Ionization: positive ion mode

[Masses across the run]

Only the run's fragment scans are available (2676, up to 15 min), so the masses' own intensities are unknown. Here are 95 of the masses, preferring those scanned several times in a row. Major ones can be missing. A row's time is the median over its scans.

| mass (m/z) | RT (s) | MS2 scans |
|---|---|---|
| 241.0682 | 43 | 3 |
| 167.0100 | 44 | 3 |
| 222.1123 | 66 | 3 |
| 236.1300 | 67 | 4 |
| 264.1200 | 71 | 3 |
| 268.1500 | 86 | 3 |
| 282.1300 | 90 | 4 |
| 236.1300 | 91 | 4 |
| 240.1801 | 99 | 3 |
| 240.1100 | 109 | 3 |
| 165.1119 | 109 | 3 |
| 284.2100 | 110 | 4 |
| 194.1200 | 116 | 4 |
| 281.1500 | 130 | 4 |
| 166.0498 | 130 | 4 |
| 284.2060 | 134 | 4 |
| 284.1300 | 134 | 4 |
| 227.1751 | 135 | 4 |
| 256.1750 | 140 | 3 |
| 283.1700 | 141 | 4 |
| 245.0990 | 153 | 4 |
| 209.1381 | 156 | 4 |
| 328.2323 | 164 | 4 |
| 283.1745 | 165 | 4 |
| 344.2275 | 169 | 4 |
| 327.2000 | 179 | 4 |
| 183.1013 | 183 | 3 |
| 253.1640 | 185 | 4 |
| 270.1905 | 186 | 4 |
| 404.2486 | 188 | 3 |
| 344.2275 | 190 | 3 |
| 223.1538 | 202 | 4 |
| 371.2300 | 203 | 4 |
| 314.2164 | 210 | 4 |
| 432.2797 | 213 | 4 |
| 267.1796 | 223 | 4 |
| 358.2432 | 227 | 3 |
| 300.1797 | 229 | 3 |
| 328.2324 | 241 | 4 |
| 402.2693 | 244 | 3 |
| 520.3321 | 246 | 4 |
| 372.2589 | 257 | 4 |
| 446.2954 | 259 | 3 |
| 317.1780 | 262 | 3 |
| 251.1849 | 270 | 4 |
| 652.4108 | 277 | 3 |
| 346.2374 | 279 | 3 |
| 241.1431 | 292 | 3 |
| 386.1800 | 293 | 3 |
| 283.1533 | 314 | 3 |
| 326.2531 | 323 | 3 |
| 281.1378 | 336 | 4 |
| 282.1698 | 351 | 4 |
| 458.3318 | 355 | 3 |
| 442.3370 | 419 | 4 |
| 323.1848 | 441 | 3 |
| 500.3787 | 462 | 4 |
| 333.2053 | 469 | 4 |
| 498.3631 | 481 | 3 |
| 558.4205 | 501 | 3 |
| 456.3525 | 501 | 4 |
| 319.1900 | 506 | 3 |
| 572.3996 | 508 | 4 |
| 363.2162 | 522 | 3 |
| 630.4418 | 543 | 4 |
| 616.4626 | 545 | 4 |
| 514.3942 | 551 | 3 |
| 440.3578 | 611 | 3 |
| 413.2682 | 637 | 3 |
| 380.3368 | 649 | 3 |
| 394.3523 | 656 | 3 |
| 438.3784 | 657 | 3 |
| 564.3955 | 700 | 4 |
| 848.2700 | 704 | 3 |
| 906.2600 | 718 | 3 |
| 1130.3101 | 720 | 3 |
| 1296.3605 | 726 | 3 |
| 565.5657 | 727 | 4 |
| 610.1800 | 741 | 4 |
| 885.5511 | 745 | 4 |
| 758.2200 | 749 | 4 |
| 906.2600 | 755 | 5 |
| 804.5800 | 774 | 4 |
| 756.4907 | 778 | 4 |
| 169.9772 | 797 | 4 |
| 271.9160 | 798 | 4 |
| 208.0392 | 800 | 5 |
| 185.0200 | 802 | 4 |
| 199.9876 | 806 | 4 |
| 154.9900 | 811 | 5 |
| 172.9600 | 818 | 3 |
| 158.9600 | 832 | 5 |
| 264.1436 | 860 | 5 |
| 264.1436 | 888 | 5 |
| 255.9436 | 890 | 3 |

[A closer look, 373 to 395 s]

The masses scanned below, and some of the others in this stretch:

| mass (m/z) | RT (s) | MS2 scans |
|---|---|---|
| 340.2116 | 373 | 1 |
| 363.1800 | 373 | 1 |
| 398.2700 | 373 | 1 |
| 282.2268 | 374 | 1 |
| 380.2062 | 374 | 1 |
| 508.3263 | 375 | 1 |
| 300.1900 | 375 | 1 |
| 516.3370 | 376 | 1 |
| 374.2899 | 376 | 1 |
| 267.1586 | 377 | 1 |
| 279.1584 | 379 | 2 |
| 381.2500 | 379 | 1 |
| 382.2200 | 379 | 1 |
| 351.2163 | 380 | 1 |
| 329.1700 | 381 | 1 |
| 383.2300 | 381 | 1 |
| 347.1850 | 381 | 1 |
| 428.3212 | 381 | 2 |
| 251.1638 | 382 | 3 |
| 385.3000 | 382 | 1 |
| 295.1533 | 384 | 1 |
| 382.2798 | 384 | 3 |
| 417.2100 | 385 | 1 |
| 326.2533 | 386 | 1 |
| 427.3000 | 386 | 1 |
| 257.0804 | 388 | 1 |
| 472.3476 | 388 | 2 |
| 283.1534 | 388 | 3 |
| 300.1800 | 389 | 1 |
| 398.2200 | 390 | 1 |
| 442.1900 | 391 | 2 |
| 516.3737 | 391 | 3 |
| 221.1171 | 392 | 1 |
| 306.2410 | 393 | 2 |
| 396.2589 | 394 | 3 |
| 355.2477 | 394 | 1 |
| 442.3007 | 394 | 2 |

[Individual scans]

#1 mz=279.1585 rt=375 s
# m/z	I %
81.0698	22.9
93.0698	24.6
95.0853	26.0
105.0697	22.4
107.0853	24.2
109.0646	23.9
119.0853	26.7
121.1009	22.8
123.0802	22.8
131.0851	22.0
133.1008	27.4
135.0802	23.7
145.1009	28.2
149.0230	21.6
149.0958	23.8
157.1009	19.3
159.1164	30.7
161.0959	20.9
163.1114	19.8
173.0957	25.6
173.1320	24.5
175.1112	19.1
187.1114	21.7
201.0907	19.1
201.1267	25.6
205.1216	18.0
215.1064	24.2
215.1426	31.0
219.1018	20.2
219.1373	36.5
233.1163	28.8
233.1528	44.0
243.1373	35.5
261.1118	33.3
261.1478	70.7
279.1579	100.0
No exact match. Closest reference: parthenolide, C=C1C(=O)OC2C1CCC(C)=CCCC1(C)OC21 ([M+H]+ 249.1485), shifted by +30.0106 (+CH2O). That gives C16H22O4 ([M+H]+). The formula is firmer than the structure.
Fragment ions:
  81.0698 C6H9+
  93.0698 C7H9+
  95.0853 C7H11+
  105.0697 C8H9+
  107.0853 C8H11+
  109.0646 C7H9O+
  119.0853 C9H11+
  123.0802 C8H11O+
  131.0851 C10H11+
  135.0802 C9H11O+
  149.0958 C10H13O+
  157.1009 C12H13+
  161.0959 C11H13O+
  163.1114 C11H15O+
  173.0957 C12H13O+
  175.1112 C12H15O+
  187.1114 C13H15O+ (C3H8O3 lost)
  201.0907 C13H13O2+
  201.1267 C14H17O+ (C2H6O3 lost)
  205.1216 C13H17O2+ (C3H6O2 lost)
  215.1426 C15H19O+ (CH2O2 + H2O lost)
  219.1018 C13H15O3+ (C3H8O lost)
  219.1373 C14H19O2+ (C2H4O2 lost)
  233.1163 C14H17O3+ (C2H6O lost)
  233.1528 C15H21O2+ (CH2O2 lost)
  243.1373 C16H19O2+ (2 H2O lost)
  261.1478 C16H21O3+ (H2O lost)
  279.1579 C16H23O4+ (precursor)

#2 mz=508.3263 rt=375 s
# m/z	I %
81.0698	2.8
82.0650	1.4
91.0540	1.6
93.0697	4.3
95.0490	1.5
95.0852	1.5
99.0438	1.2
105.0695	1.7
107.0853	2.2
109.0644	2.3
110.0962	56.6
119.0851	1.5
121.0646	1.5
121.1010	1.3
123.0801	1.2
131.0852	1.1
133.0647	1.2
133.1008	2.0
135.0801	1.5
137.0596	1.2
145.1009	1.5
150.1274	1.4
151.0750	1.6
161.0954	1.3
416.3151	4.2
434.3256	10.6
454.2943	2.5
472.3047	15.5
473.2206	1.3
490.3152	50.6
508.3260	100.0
Composition C28H46NO7+; not identified further. Confidence 1.00.
Fragment ions:
  81.0698 C6H9+
  93.0697 C7H9+
  109.0644 C7H9O+
  110.0962 C7H12N+
  416.3151 C26H42NO3+ (C2H4O4 lost)
  434.3256 C26H44NO4+ (C2H2O3 lost)
  454.2943 C28H40NO4+ (3 H2O lost)
  472.3047 C28H42NO5+ (2 H2O lost)
  490.3152 C28H44NO6+ (H2O lost)
  508.3260 C28H46NO7+ (precursor)

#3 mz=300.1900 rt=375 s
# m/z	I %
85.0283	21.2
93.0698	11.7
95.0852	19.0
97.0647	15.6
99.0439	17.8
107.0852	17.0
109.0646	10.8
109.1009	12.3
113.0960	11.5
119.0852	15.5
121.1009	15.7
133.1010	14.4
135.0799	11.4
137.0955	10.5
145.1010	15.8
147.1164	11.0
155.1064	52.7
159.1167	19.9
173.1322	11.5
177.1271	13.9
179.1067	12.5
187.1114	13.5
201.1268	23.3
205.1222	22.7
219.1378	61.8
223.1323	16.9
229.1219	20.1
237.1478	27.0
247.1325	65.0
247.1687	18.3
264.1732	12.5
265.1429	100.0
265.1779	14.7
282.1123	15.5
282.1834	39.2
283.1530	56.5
Fragments with one fitting formula: 155.1064 C9H15O2+, 137.0955 C9H13O+, 135.0799 C9H11O+, 119.0852 C9H11+, 113.0960 C7H13O+, 109.1009 C8H13+, 109.0646 C7H9O+, 107.0852 C8H11+, 99.0439 C5H7O2+, 97.0647 C6H9O+, 95.0852 C7H11+, 93.0698 C7H9+, 85.0283 C4H5O2+.

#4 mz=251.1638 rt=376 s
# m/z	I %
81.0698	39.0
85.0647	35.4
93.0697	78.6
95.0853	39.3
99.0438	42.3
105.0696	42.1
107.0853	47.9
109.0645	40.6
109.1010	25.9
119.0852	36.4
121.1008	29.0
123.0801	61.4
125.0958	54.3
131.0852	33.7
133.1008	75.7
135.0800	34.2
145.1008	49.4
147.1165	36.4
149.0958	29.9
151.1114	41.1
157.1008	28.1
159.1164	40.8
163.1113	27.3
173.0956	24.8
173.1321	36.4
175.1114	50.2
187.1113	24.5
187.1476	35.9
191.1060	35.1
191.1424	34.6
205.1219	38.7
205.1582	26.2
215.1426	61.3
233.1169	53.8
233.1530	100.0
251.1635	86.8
Composition C15H23O3+; not identified further. Confidence 1.00.
Fragment ions:
  81.0698 C6H9+
  85.0647 C5H9O+
  93.0697 C7H9+
  95.0853 C7H11+
  99.0438 C5H7O2+
  105.0696 C8H9+
  107.0853 C8H11+
  109.0645 C7H9O+
  109.1010 C8H13+
  119.0852 C9H11+
  123.0801 C8H11O+
  125.0958 C8H13O+
  131.0852 C10H11+
  135.0800 C9H11O+
  147.1165 C11H15+
  149.0958 C10H13O+
  151.1114 C10H15O+
  157.1008 C12H13+
  163.1113 C11H15O+ (C4H8O2 lost)
  173.0956 C12H13O+
  173.1321 C13H17+ (C2H6O3 lost)
  175.1114 C12H15O+ (C3H8O2 lost)
  187.1113 C13H15O+
  187.1476 C14H19+ (CH2O2 + H2O lost)
  191.1060 C12H15O2+ (C3H8O lost)
  191.1424 C13H19O+ (C2H4O2 lost)
  205.1219 C13H17O2+ (C2H6O lost)
  205.1582 C14H21O+ (CH2O2 lost)
  215.1426 C15H19O+ (2 H2O lost)
  233.1530 C15H21O2+ (H2O lost)
  251.1635 C15H23O3+ (precursor)

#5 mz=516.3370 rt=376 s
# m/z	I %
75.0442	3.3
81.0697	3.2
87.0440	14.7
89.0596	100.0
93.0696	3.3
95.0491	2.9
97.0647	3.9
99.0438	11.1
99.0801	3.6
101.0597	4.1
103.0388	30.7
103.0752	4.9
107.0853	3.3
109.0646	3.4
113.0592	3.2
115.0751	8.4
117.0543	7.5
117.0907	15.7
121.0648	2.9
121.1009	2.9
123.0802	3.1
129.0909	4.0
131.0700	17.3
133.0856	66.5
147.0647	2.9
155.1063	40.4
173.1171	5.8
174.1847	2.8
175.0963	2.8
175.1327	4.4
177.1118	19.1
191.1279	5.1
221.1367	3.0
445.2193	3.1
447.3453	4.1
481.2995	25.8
Likely formula C23H46O11 ([M+NH4]+, ion C23H50NO11+). Confidence 0.97.
Fragment ions:
  87.0440 C4H7O2+
  89.0596 C4H9O2+
  99.0438 C5H7O2+
  101.0597 C5H9O2+
  103.0388 C4H7O3+
  103.0752 C5H11O2+
  115.0751 C6H11O2+
  117.0543 C5H9O3+
  117.0907 C6H13O2+
  129.0909 C7H13O2+
  131.0700 C6H11O3+
  155.1063 C9H15O2+
  173.1171 C9H17O3+
  175.1327 C9H19O3+
  177.1118 C8H17O4+
  191.1279 C9H19O4+
  481.2995 C23H45O10+ (H2O + NH3 lost)
Possible structures for C23H46O11 [M+NH4]+ (probability):
  C=CCOCCOCCOCCOCCOCCOCCOCCOCCOCCOCCO (22%)
  none of these (78%)

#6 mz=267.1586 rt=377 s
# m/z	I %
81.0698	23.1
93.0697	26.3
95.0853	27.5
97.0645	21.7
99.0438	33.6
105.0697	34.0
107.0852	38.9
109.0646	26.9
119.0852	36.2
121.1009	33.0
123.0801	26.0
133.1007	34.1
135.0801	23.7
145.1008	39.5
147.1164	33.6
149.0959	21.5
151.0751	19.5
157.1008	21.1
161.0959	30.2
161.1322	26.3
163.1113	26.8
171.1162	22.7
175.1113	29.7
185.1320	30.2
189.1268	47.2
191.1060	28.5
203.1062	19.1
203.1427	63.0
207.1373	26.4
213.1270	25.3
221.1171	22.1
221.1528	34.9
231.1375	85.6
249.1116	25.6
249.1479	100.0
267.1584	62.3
Composition C15H23O4+; not identified further. Confidence 1.00. Likely class: Prenol lipids.
Fragment ions:
  81.0698 C6H9+
  93.0697 C7H9+
  95.0853 C7H11+
  97.0645 C6H9O+
  99.0438 C5H7O2+
  105.0697 C8H9+
  107.0852 C8H11+
  109.0646 C7H9O+
  119.0852 C9H11+
  123.0801 C8H11O+
  135.0801 C9H11O+
  147.1164 C11H15+
  149.0959 C10H13O+
  151.0751 C9H11O2+
  157.1008 C12H13+
  161.0959 C11H13O+
  161.1322 C12H17+
  163.1113 C11H15O+
  171.1162 C13H15+
  175.1113 C12H15O+ (C3H8O3 lost)
  185.1320 C14H17+
  189.1268 C13H17O+ (C2H6O3 lost)
  191.1060 C12H15O2+ (C3H8O2 lost)
  203.1062 C13H15O2+
  203.1427 C14H19O+ (CH2O2 + H2O lost)
  207.1373 C13H19O2+ (C2H4O2 lost)
  213.1270 C15H17O+ (3 H2O lost)
  221.1171 C13H17O3+ (C2H6O lost)
  221.1528 C14H21O2+ (CH2O2 lost)
  231.1375 C15H19O2+ (2 H2O lost)
  249.1479 C15H21O3+ (H2O lost)
  267.1584 C15H23O4+ (precursor)

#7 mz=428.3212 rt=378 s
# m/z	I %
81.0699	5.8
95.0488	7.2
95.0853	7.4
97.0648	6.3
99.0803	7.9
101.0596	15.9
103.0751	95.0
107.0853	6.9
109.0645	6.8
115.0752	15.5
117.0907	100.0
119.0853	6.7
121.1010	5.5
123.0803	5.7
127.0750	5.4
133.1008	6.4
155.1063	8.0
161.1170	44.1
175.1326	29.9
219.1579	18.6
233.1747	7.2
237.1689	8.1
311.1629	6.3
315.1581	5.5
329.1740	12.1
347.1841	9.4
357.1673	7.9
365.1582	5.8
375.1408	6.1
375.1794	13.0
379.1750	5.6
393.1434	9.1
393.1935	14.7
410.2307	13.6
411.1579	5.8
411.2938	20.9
Likely formula C20H42O8 ([M+NH4]+, ion C20H46NO8+). Confidence 0.92. Likely class: Glycerolipids.
Fragment ions:
  81.0699 C6H9+
  95.0488 C6H7O+
  95.0853 C7H11+
  97.0648 C6H9O+
  99.0803 C6H11O+
  101.0596 C5H9O2+
  103.0751 C5H11O2+
  107.0853 C8H11+
  109.0645 C7H9O+
  115.0752 C6H11O2+
  117.0907 C6H13O2+
  119.0853 C9H11+
  123.0803 C8H11O+
  127.0750 C7H11O2+
  155.1063 C9H15O2+
  161.1170 C8H17O3+
  175.1326 C9H19O3+
  219.1579 C11H23O4+
  233.1747 C12H25O4+
  237.1689 C11H25O5+
  411.2938 C20H43O8+ (NH3 lost)

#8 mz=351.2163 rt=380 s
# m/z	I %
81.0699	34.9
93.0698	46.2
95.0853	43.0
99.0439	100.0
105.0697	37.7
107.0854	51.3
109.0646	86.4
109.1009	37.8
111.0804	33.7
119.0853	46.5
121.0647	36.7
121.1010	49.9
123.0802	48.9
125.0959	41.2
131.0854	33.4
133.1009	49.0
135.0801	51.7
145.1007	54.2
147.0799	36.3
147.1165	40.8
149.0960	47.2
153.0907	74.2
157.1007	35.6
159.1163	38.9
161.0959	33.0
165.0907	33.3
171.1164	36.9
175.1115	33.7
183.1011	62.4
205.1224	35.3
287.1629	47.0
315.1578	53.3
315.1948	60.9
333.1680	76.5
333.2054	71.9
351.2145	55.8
Composition C20H31O5+; not identified further. Confidence 1.00.
Fragment ions:
  81.0699 C6H9+
  93.0698 C7H9+
  95.0853 C7H11+
  99.0439 C5H7O2+
  105.0697 C8H9+
  107.0854 C8H11+
  109.0646 C7H9O+
  109.1009 C8H13+
  111.0804 C7H11O+
  119.0853 C9H11+
  121.0647 C8H9O+
  123.0802 C8H11O+
  125.0959 C8H13O+
  131.0854 C10H11+
  135.0801 C9H11O+
  147.0799 C10H11O+
  147.1165 C11H15+
  149.0960 C10H13O+
  153.0907 C9H13O2+
  157.1007 C12H13+
  161.0959 C11H13O+
  165.0907 C10H13O2+
  171.1164 C13H15+
  175.1115 C12H15O+
  183.1011 C10H15O3+
  205.1224 C13H17O2+
  287.1629 C18H23O3+
  315.1948 C20H27O3+ (2 H2O lost)
  333.2054 C20H29O4+ (H2O lost)
  351.2145 C20H31O5+ (precursor)

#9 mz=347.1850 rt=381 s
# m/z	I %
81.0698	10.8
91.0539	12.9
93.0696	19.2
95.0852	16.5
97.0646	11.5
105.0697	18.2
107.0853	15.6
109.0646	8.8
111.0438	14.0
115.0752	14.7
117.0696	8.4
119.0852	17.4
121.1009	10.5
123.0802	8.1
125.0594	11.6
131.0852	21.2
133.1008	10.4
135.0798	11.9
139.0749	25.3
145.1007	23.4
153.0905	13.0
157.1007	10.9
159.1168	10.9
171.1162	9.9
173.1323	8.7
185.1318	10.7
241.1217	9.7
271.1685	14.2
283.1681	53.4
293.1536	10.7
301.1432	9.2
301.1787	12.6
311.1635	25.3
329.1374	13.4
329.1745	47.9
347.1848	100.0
Composition C20H27O5+; not identified further. Confidence 1.00.
Fragment ions:
  81.0698 C6H9+
  91.0539 C7H7+
  93.0696 C7H9+
  95.0852 C7H11+
  97.0646 C6H9O+
  105.0697 C8H9+
  107.0853 C8H11+
  109.0646 C7H9O+
  111.0438 C6H7O2+
  115.0752 C6H11O2+
  117.0696 C9H9+
  119.0852 C9H11+
  123.0802 C8H11O+
  125.0594 C7H9O2+
  131.0852 C10H11+
  135.0798 C9H11O+
  139.0749 C8H11O2+
  153.0905 C9H13O2+
  157.1007 C12H13+
  171.1162 C13H15+
  173.1323 C13H17+
  185.1318 C14H17+
  241.1217 C16H17O2+
  271.1685 C18H23O2+ (C2H4O3 lost)
  283.1681 C19H23O2+ (CH2O2 + H2O lost)
  293.1536 C20H21O2+ (3 H2O lost)
  301.1432 C18H21O4+ (C2H6O lost)
  301.1787 C19H25O3+ (CH2O2 lost)
  311.1635 C20H23O3+ (2 H2O lost)
  329.1745 C20H25O4+ (H2O lost)
  347.1848 C20H27O5+ (precursor)

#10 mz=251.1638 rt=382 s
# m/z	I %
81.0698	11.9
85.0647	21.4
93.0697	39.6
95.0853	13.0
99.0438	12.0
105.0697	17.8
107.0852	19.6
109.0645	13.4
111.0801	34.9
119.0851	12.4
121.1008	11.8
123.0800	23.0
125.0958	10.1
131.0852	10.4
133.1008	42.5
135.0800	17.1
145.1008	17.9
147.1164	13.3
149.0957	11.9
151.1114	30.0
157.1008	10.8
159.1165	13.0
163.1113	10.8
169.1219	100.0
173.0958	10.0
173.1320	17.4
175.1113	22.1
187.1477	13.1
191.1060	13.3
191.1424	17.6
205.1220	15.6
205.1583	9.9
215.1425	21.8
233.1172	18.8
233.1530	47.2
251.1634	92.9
Likely formula C15H22O3 ([M+H]+, ion C15H23O3+). Confidence 0.84.
Fragment ions:
  81.0698 C6H9+
  85.0647 C5H9O+
  93.0697 C7H9+
  95.0853 C7H11+
  99.0438 C5H7O2+
  105.0697 C8H9+
  107.0852 C8H11+
  109.0645 C7H9O+
  111.0801 C7H11O+
  119.0851 C9H11+
  123.0800 C8H11O+
  125.0958 C8H13O+
  131.0852 C10H11+
  135.0800 C9H11O+
  147.1164 C11H15+
  149.0957 C10H13O+
  151.1114 C10H15O+
  157.1008 C12H13+
  163.1113 C11H15O+ (C4H8O2 lost)
  169.1219 C10H17O2+ (C5H6O lost)
  173.0958 C12H13O+
  173.1320 C13H17+ (C2H6O3 lost)
  175.1113 C12H15O+ (C3H8O2 lost)
  187.1477 C14H19+ (CH2O2 + H2O lost)
  191.1060 C12H15O2+ (C3H8O lost)
  191.1424 C13H19O+ (C2H4O2 lost)
  205.1220 C13H17O2+ (C2H6O lost)
  205.1583 C14H21O+ (CH2O2 lost)
  215.1425 C15H19O+ (2 H2O lost)
  233.1530 C15H21O2+ (H2O lost)
  251.1634 C15H23O3+ (precursor)

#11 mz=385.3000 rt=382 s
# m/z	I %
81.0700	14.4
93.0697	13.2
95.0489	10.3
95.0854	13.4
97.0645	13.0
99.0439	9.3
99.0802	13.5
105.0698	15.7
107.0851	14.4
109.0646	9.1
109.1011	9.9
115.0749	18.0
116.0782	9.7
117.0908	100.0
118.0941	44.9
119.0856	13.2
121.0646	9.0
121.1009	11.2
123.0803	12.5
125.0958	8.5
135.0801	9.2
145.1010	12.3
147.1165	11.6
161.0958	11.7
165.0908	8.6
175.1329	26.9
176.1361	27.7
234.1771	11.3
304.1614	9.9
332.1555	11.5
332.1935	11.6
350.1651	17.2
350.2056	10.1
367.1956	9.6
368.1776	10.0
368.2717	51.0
Fragments with one fitting formula: 165.0908 C10H13O2+, 147.1165 C11H15+, 135.0801 C9H11O+, 125.0958 C8H13O+, 123.0803 C8H11O+, 121.0646 C8H9O+, 119.0856 C9H11+, 117.0908 C6H13O2+, 115.0749 C6H11O2+, 109.1011 C8H13+, 109.0646 C7H9O+, 107.0851 C8H11+, 105.0698 C8H9+, 99.0802 C6H11O+, 99.0439 C5H7O2+, 97.0645 C6H9O+, 95.0854 C7H11+, 95.0489 C6H7O+, 93.0697 C7H9+, 81.0700 C6H9+.

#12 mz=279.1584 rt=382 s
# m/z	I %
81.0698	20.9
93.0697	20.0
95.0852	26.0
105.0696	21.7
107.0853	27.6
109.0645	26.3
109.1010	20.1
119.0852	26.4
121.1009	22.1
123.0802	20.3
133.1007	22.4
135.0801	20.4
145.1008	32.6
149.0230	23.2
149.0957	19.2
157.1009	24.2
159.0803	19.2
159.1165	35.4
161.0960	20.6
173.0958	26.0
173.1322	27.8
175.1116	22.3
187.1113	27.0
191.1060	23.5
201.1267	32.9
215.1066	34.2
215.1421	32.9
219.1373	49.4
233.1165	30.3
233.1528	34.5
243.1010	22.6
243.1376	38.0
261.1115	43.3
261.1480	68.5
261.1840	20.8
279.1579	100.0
Composition C16H23O4+; not identified further. Confidence 1.00.
Fragment ions:
  81.0698 C6H9+
  93.0697 C7H9+
  95.0852 C7H11+
  105.0696 C8H9+
  107.0853 C8H11+
  109.0645 C7H9O+
  109.1010 C8H13+
  119.0852 C9H11+
  123.0802 C8H11O+
  135.0801 C9H11O+
  149.0230 C8H5O3+
  149.0957 C10H13O+
  157.1009 C12H13+
  159.0803 C11H11O+
  161.0960 C11H13O+
  173.0958 C12H13O+
  173.1322 C13H17+
  175.1116 C12H15O+
  187.1113 C13H15O+ (C3H8O3 lost)
  191.1060 C12H15O2+ (C4H8O2 lost)
  201.1267 C14H17O+ (C2H6O3 lost)
  215.1066 C14H15O2+
  215.1421 C15H19O+ (CH2O2 + H2O lost)
  219.1373 C14H19O2+ (C2H4O2 lost)
  233.1165 C14H17O3+ (C2H6O lost)
  233.1528 C15H21O2+ (CH2O2 lost)
  243.1376 C16H19O2+ (2 H2O lost)
  261.1480 C16H21O3+ (H2O lost)
  279.1579 C16H23O4+ (precursor)

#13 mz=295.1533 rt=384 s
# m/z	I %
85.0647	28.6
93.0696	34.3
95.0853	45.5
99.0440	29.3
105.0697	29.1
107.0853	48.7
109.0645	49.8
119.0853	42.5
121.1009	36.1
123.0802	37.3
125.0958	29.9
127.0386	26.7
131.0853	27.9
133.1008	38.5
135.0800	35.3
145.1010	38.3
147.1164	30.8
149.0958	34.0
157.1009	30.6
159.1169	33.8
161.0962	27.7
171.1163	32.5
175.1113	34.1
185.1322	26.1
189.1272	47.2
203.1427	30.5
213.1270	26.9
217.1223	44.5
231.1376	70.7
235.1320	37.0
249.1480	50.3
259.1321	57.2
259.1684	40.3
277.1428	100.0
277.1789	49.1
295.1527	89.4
Likely formula C16H22O5 ([M+H]+, ion C16H23O5+). Confidence 0.81.
Fragment ions:
  85.0647 C5H9O+
  93.0696 C7H9+
  95.0853 C7H11+
  99.0440 C5H7O2+
  105.0697 C8H9+
  107.0853 C8H11+
  109.0645 C7H9O+
  119.0853 C9H11+
  123.0802 C8H11O+
  125.0958 C8H13O+
  127.0386 C6H7O3+
  131.0853 C10H11+
  135.0800 C9H11O+
  147.1164 C11H15+
  149.0958 C10H13O+
  157.1009 C12H13+
  161.0962 C11H13O+
  171.1163 C13H15+
  175.1113 C12H15O+
  185.1322 C14H17+
  189.1272 C13H17O+
  203.1427 C14H19O+ (C2H4O4 lost)
  213.1270 C15H17O+
  217.1223 C14H17O2+ (C2H6O3 lost)
  231.1376 C15H19O2+ (CH2O2 + H2O lost)
  235.1320 C14H19O3+ (C2H4O2 lost)
  249.1480 C15H21O3+ (CH2O2 lost)
  259.1321 C16H19O3+ (2 H2O lost)
  277.1428 C16H21O4+ (H2O lost)
  295.1527 C16H23O5+ (precursor)
Possible structures for C16H22O5 [M+H]+ (probability):
  CC1=C(C=O)OC2OC3(C)CCC4C(C)CCC1C24OO3 (12%)
  CC=C1C(=O)OC2OC3(C)CCC4C(C)CCC1C24OO3 (3%)
  none of these (85%)

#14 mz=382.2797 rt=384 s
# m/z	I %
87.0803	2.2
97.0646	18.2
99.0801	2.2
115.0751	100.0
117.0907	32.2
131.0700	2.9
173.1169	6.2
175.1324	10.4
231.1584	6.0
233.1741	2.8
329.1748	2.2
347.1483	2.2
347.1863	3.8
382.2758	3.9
Likely formula C18H36O7 ([M+NH4]+, ion C18H40NO7+). Confidence 0.99. Likely class: Organooxygen compounds.
Fragment ions:
  97.0646 C6H9O+
  115.0751 C6H11O2+
  117.0907 C6H13O2+
  173.1169 C9H17O3+
  175.1324 C9H19O3+
  382.2758 C18H40NO7+ (precursor)
Possible structures for C18H36O7 [M+NH4]+ (probability):
  CC(O)COC(C)COC(C)COC(C)COC(C)COCC1CO1 (in silico) (7%)
  CC(O)COC(C)COCC(C)OCC(C)OCC1COC(C)(C)O1 (4%)
  CC(=O)COCC(C)OCC(C)OCC(C)OCC(C)OCC(C)O (in silico) (3%)
  none of these (86%)

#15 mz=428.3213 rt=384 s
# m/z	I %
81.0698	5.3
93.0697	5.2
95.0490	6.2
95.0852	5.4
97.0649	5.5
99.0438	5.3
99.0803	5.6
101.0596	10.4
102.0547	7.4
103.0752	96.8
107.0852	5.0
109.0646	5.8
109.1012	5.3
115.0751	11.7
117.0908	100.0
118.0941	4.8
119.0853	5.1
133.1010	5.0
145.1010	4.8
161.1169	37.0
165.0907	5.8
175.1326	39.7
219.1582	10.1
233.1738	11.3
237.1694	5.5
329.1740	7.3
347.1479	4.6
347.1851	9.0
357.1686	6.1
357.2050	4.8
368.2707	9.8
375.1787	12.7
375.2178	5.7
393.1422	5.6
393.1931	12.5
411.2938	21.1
Likely formula C20H42O8 ([M+NH4]+, ion C20H46NO8+). Confidence 0.99.
Fragment ions:
  81.0698 C6H9+
  93.0697 C7H9+
  95.0490 C6H7O+
  95.0852 C7H11+
  97.0649 C6H9O+
  99.0438 C5H7O2+
  99.0803 C6H11O+
  101.0596 C5H9O2+
  103.0752 C5H11O2+
  107.0852 C8H11+
  109.0646 C7H9O+
  109.1012 C8H13+
  115.0751 C6H11O2+
  117.0908 C6H13O2+
  119.0853 C9H11+
  161.1169 C8H17O3+
  165.0907 C10H13O2+
  175.1326 C9H19O3+
  219.1582 C11H23O4+
  233.1738 C12H25O4+
  237.1694 C11H25O5+
  411.2938 C20H43O8+ (NH3 lost)

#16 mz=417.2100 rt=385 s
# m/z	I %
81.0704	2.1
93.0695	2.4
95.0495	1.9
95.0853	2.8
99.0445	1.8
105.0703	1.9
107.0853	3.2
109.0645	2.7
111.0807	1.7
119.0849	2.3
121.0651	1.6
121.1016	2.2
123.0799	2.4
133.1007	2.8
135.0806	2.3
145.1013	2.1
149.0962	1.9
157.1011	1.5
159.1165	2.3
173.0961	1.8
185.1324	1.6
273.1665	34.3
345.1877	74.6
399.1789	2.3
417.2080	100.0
Likely formula C18H34O9 ([M+Na]+, ion C18H34NaO9+). Confidence 0.90. Likely class: Carboxylic acids and derivatives.
Fragment ions:
  107.0853 C8H11+
  273.1665 C12H26NaO5+
  345.1877 C15H30NaO7+ (C3H4O2 lost)
  417.2080 C18H34NaO9+ (precursor)
Possible structures for C18H34O9 [M+Na]+ (probability):
  O=C(O)CCOCCCOCCCOCCCOCCCOCCC(=O)O (in silico) (15%)
  C=CCOCCOCCOCCOCCOCCOCCOCCC(=O)O (8%)
  none of these (77%)

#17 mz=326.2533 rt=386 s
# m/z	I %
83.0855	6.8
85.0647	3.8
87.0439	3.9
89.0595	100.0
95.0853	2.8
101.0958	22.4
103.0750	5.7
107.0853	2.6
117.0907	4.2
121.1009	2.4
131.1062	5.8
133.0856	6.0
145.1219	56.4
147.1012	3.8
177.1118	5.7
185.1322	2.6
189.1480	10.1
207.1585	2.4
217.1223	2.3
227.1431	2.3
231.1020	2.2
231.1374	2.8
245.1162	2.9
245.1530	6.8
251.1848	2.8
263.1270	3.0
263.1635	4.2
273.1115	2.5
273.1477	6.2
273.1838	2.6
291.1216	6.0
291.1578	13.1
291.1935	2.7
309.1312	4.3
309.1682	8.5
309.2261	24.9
Likely formula C15H32O6 ([M+NH4]+, ion C15H36NO6+). Confidence 0.96. Likely class: Organooxygen compounds.
Fragment ions:
  83.0855 C6H11+
  89.0595 C4H9O2+
  101.0958 C6H13O+
  103.0750 C5H11O2+
  117.0907 C6H13O2+
  131.1062 C7H15O2+
  145.1219 C8H17O2+
  177.1118 C8H17O4+
  309.2261 C15H33O6+ (NH3 lost)
Possible structures for C15H32O6 [M+NH4]+ (probability):
  CCCCOCCOCCOCCOCCOCCCO (in silico) (9%)
  CCCCOCCOCCOCCOCCOCC(C)O (in silico) (3%)
  none of these (88%)

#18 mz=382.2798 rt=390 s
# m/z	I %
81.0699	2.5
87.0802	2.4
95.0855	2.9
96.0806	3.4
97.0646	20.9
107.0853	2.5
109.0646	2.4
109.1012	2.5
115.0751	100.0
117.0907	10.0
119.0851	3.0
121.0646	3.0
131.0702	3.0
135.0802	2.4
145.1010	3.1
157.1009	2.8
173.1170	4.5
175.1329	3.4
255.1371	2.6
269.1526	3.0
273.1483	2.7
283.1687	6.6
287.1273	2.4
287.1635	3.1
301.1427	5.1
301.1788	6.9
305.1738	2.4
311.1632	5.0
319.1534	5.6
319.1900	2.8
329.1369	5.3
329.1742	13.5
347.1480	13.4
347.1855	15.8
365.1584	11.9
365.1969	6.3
Likely formula C18H36O7 ([M+NH4]+, ion C18H40NO7+). Confidence 0.95.
Fragment ions:
  97.0646 C6H9O+
  115.0751 C6H11O2+
  117.0907 C6H13O2+
  173.1170 C9H17O3+

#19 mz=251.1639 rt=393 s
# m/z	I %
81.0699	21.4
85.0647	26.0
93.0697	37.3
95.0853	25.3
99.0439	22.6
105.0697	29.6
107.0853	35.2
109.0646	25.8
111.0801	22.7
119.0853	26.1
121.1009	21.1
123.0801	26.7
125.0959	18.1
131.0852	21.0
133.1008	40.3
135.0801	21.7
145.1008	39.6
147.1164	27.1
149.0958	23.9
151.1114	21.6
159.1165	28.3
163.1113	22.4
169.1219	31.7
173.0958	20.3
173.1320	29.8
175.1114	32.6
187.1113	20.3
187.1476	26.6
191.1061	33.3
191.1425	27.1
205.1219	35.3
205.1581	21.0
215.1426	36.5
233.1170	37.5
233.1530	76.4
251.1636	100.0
Likely formula C15H22O3 ([M+H]+, ion C15H23O3+). Confidence 0.88.
Fragment ions:
  81.0699 C6H9+
  85.0647 C5H9O+
  93.0697 C7H9+
  95.0853 C7H11+
  99.0439 C5H7O2+
  105.0697 C8H9+
  107.0853 C8H11+
  109.0646 C7H9O+
  111.0801 C7H11O+
  119.0853 C9H11+
  123.0801 C8H11O+
  125.0959 C8H13O+
  131.0852 C10H11+
  135.0801 C9H11O+
  147.1164 C11H15+
  149.0958 C10H13O+
  151.1114 C10H15O+
  163.1113 C11H15O+ (C4H8O2 lost)
  169.1219 C10H17O2+ (C5H6O lost)
  173.0958 C12H13O+
  173.1320 C13H17+ (C2H6O3 lost)
  175.1114 C12H15O+ (C3H8O2 lost)
  187.1113 C13H15O+
  187.1476 C14H19+ (CH2O2 + H2O lost)
  191.1061 C12H15O2+ (C3H8O lost)
  191.1425 C13H19O+ (C2H4O2 lost)
  205.1219 C13H17O2+ (C2H6O lost)
  205.1581 C14H21O+ (CH2O2 lost)
  215.1426 C15H19O+ (2 H2O lost)
  233.1530 C15H21O2+ (H2O lost)
  251.1636 C15H23O3+ (precursor)

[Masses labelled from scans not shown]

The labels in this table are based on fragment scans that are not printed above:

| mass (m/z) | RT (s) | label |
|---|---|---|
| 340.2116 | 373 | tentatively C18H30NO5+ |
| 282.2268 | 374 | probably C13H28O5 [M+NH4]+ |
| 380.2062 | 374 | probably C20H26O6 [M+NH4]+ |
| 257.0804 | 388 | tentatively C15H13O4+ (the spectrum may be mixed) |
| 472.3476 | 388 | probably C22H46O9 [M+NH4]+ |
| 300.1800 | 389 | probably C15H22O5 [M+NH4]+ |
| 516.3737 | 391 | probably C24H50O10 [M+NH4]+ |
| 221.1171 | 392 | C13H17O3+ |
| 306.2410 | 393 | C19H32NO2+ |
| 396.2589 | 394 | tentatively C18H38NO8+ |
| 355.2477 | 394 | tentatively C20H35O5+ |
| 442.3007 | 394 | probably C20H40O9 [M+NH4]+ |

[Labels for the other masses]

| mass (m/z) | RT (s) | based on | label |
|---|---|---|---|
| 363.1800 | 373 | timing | probably [M+H]+ of the molecule that gives 380.2062 (C20H26O6) |
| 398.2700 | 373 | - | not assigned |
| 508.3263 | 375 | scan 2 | C28H46NO7+ |
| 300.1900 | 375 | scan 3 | not assigned |
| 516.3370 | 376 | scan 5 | probably C23H46O11 [M+NH4]+, in a PEG-type series, so probably a contaminant |
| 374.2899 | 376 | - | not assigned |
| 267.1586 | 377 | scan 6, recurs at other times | C15H23O4+ (perhaps background, or a peak's tail) |
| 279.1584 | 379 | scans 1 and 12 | probably C16H22O4 [M+H]+ |
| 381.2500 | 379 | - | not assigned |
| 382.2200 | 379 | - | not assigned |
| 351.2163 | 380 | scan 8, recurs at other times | C20H31O5+ (perhaps background, or a peak's tail) |
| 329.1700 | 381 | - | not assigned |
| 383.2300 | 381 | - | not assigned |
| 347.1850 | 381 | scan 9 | C20H27O5+ |
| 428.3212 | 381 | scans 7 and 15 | probably C20H42O8 [M+NH4]+ |
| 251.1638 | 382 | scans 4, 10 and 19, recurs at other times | probably C15H22O3 [M+H]+ (perhaps background, or a peak's tail) |
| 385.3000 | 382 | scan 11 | not assigned |
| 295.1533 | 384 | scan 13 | probably C16H22O5 [M+H]+ |
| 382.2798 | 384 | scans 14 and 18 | probably C18H36O7 [M+NH4]+ |
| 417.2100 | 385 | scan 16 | probably C18H34O9 [M+Na]+ |
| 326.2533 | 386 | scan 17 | probably C15H32O6 [M+NH4]+ |
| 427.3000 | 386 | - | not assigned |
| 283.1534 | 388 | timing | probably [M+H]+ of the molecule that gives 300.1800 (C15H22O5) |
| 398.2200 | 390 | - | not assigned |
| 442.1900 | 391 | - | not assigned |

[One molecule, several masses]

- At 374 s, 2 masses probably come from one molecule, C20H26O6: 380.2062 [M+NH4]+ and 363.1800 [M+H]+.
- At 389 s, 2 masses probably come from one molecule, C15H22O5: 300.1800 [M+NH4]+ and 283.1534 [M+H]+.